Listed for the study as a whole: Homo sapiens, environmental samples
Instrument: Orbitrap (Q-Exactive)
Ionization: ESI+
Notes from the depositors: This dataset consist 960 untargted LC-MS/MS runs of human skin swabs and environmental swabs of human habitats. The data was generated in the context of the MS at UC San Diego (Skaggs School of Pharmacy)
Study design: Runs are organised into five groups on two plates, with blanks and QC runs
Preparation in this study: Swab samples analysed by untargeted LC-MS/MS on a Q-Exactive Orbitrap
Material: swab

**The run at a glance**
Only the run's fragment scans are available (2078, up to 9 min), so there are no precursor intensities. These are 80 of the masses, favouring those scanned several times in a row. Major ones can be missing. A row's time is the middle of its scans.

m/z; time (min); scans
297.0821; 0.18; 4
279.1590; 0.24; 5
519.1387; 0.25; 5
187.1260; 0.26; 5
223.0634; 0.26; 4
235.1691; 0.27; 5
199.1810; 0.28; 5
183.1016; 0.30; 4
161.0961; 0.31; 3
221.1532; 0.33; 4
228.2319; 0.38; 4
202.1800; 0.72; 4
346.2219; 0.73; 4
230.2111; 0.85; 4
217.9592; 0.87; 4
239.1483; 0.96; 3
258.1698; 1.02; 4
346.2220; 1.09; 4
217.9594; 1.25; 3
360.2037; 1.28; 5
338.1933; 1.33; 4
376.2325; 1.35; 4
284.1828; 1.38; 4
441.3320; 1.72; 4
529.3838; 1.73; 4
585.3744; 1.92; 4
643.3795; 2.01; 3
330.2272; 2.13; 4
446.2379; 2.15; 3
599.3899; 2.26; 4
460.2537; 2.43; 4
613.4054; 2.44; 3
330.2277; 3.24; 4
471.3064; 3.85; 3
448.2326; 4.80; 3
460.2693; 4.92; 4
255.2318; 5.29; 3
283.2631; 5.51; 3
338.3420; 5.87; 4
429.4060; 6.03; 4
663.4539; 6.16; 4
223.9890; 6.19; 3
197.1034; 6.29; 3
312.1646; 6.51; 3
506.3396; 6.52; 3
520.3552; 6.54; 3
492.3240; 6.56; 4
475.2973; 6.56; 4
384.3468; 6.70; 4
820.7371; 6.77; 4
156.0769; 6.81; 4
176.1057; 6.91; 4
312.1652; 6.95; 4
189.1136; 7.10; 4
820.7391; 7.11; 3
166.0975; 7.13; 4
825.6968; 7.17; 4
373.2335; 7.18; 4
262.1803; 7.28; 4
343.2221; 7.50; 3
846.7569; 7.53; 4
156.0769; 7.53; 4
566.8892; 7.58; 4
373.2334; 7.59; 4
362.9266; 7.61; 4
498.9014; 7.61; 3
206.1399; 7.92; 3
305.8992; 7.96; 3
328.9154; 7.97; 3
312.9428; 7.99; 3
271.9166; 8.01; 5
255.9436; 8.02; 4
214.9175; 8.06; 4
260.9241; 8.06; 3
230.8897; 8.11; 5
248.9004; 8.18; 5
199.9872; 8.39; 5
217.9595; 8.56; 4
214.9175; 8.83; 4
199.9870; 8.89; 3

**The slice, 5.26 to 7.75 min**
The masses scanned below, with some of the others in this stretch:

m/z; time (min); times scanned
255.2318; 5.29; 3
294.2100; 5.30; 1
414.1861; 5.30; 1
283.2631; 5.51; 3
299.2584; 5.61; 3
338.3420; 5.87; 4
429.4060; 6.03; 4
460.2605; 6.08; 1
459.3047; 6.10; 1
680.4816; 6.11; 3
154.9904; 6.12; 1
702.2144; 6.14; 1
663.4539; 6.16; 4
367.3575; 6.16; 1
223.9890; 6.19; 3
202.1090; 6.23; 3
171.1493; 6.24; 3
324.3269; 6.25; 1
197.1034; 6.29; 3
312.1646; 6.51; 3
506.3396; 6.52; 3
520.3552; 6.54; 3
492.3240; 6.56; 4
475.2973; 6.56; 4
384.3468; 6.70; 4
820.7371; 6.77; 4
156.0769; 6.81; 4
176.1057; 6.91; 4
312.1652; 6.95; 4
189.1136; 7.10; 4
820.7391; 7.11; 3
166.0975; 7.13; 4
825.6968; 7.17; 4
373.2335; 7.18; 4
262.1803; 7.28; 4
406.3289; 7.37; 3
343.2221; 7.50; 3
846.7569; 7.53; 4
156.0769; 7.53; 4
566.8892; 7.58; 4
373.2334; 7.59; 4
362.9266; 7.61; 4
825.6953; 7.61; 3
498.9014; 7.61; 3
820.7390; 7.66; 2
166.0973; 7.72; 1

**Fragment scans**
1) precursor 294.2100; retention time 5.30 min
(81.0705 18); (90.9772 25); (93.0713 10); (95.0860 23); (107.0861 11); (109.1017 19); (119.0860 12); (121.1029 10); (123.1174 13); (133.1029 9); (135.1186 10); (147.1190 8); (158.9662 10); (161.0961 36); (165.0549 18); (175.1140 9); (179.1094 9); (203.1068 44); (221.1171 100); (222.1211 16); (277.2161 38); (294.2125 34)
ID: Small ions: 81.0705 C6H9+. No confident formula. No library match.

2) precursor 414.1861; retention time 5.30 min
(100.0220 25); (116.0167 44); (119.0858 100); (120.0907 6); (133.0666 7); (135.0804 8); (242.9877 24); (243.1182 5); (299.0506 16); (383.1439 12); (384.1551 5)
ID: Small ions: 119.0858 C9H11+. Formula candidates: C20H33NO4PS+ 0.11. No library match.

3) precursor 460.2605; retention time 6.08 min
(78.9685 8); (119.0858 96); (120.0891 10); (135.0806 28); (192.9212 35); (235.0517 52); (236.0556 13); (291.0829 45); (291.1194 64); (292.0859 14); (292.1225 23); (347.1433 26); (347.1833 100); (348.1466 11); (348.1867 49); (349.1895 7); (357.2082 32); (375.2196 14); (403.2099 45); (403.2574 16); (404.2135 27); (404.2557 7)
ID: Small ions: 135.0806 C9H11O+, 119.0858 C9H11+. No confident formula. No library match.

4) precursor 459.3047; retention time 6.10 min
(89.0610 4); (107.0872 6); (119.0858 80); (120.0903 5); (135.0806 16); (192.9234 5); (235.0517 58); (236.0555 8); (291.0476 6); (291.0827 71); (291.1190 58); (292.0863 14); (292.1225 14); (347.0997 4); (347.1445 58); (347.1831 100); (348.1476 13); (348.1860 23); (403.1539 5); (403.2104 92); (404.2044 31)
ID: Small ions: 135.0806 C9H11O+, 119.0858 C9H11+. No confident formula. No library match.

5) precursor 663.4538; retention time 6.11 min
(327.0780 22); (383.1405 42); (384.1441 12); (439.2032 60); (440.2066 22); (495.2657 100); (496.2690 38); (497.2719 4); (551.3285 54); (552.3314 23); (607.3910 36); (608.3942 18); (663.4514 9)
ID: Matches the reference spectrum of Tris(2,4-di-tert-butylphenyl)phosphate. Formula C42H63O4P, ion [M+H]+, structure CC(C)(C)c1ccc(OP(=O)(Oc2ccc(C(C)(C)C)cc2C(C)(C)C)Oc2ccc(C(C)(C)C)cc2C(C)(C)C)c(C(C)(C)C)c1.

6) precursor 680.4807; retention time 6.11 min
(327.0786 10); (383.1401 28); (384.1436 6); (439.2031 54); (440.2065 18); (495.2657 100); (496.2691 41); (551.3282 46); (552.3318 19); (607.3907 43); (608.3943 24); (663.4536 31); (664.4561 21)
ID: Comes out with scan 5, and together they fit one molecule, C42H63O4P, as [M+H]+ there and [M+NH4]+ here. [M+NH4]+ of C42H63O4P, probably Tris(2,4-di-tert-butylphenyl)phosphate, CC(C)(C)c1ccc(OP(=O)(Oc2ccc(C(C)(C)C)cc2C(C)(C)C)Oc2ccc(C(C)(C)C)cc2C(C)(C)C)c(C(C)(C)C)c1. (p = 0.86).
Ranked candidates for C42H63O4P [M+NH4]+: 0.86 Tris(2,4-di-tert-butylphenyl)phosphate, CC(C)(C)c1ccc(OP(=O)(Oc2ccc(C(C)(C)C)cc2C(C)(C)C)Oc2ccc(C(C)(C)C)cc2C(C)(C)C)c(C(C)(C)C)c1; 0.14 something else

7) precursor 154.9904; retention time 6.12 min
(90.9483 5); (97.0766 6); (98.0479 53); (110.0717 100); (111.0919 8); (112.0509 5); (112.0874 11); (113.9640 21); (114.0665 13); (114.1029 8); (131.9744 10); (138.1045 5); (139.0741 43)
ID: No confident formula. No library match.

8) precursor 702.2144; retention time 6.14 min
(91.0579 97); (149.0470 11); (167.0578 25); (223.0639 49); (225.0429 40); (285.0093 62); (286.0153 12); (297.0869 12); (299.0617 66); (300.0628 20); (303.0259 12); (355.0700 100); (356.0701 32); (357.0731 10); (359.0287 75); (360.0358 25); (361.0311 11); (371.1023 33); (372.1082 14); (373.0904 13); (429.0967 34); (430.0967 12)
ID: Likely siloxane background ion. (p = 0.95)

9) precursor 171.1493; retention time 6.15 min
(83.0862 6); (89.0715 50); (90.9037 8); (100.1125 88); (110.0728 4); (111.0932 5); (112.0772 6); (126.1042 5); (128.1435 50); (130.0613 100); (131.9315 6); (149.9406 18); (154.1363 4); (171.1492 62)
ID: Precursor loses HNCO to 128.1435. Best ion formula, uncertain: C9H19N2O+. (p = 0.64)

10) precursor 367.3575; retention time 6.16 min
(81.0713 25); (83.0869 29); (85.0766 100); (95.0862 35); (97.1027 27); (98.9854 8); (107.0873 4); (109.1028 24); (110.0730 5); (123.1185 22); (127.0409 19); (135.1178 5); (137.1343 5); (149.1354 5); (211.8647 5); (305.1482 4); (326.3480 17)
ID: Small ions: 135.1178 C10H15+, 95.0862 C7H11+, 85.0766 C4H9N2+. No confident formula. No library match.

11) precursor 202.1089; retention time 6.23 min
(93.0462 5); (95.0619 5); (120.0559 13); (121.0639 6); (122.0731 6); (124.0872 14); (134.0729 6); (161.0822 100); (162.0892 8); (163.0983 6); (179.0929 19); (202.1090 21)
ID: Ion formula C10H12N5+; adduct and structure open. A better scan would help confirm this. (p = 0.98)

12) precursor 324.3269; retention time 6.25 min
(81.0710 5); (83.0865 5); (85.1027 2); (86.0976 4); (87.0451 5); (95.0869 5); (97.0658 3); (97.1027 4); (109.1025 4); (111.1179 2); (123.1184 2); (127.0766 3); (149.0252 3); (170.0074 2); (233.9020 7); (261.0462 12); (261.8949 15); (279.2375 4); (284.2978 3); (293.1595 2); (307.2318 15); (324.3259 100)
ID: Best ion formula, uncertain: C21H42NO+. The call may need more than this one scan.

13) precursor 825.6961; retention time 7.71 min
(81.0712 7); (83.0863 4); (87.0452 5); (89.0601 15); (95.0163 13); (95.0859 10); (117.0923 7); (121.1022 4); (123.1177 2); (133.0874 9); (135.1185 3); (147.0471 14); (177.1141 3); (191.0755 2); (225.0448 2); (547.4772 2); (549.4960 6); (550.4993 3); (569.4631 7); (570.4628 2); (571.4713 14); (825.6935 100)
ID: Small ions: 121.1022 C9H13+, 95.0859 C7H11+, 89.0601 C4H9O2+, 83.0863 C6H11+. No confident formula. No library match.

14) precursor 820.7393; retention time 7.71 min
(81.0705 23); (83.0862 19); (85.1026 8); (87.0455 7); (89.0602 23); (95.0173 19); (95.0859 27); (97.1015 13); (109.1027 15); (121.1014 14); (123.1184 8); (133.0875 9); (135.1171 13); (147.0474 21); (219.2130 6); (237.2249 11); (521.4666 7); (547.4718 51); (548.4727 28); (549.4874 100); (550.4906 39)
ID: triacylglycerol; TG 48:2; C51H94O6; [M+NH4]+. Sum composition; the individual chains are not resolved.

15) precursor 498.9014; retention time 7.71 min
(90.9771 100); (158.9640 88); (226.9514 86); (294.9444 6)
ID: Likely salt cluster ion. (p = 0.96)

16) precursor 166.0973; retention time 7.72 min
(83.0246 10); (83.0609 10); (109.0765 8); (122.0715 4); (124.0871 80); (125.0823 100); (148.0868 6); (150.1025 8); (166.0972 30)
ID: Precursor loses C2H2O to 124.0871. Likely formula C8H11N3O ([M+H]+, ion C8H12N3O+).

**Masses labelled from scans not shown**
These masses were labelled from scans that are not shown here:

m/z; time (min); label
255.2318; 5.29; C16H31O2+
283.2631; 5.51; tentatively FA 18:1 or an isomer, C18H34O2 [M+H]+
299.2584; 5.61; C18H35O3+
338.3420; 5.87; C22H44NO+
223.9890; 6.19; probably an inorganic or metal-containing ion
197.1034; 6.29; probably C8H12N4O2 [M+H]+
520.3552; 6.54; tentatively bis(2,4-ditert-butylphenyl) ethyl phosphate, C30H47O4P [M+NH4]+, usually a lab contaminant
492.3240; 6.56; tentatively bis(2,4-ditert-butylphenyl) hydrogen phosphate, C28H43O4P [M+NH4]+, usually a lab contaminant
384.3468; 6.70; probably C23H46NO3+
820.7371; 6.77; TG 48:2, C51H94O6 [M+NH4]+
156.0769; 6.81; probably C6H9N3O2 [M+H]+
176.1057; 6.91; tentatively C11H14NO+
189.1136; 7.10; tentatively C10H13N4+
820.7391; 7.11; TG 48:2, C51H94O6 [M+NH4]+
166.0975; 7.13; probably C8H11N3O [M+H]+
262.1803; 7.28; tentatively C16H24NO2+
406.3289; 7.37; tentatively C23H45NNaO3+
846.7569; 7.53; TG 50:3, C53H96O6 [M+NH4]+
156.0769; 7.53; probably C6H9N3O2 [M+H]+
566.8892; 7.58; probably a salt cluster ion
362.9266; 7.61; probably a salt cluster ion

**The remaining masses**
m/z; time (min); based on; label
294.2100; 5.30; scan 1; unassigned
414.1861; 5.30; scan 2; unassigned
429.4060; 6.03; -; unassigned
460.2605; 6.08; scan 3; unassigned
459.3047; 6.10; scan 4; unassigned
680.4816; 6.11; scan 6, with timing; probably [M+NH4]+ of the molecule that gives 663.4539 (putatively Tris(2,4-di-tert-butylphenyl)phosphate), usually a lab contaminant
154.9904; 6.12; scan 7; unassigned
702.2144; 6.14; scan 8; probably a siloxane background ion
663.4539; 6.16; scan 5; putatively Tris(2,4-di-tert-butylphenyl)phosphate, C42H63O4P [M+H]+, usually a lab contaminant
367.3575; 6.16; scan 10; unassigned
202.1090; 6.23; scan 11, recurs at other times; probably C10H12N5+ (perhaps background, or a peak's tail)
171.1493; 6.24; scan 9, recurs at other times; tentatively C9H19N2O+ (perhaps background, or a peak's tail)
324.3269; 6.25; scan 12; tentatively C21H42NO+
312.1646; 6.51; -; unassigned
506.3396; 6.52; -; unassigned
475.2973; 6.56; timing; probably [M+H]+ of the molecule that gives 492.3240 (C28H43O4P), usually a lab contaminant
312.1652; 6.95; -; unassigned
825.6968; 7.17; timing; probably [M+Na]+ of the molecule that gives 820.7391 (TG 48:2)
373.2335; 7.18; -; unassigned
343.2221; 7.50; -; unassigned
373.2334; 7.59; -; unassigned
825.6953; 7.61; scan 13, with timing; probably [M+Na]+ of the molecule that gives 820.7390 (TG 48:2)
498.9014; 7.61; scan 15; probably a salt cluster ion
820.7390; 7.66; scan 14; TG 48:2, C51H94O6 [M+NH4]+
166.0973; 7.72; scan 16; probably C8H11N3O [M+H]+

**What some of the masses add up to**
- At 6.16 min, 2 masses probably come from one molecule, putatively Tris(2,4-di-tert-butylphenyl)phosphate (C42H63O4P), usually a lab contaminant: 663.4539 [M+H]+ and 680.4816 [M+NH4]+.
- At 6.56 min, 2 masses probably come from one molecule, tentatively bis(2,4-ditert-butylphenyl) hydrogen phosphate (C28H43O4P), usually a lab contaminant: 492.3240 [M+NH4]+ and 475.2973 [M+H]+.
- At 7.11 min, 2 masses probably come from one molecule, TG 48:2 (C51H94O6): 820.7391 [M+NH4]+ and 825.6968 [M+Na]+.
- At 7.66 min, 2 masses probably come from one molecule, TG 48:2 (C51H94O6): 820.7390 [M+NH4]+ and 825.6953 [M+Na]+.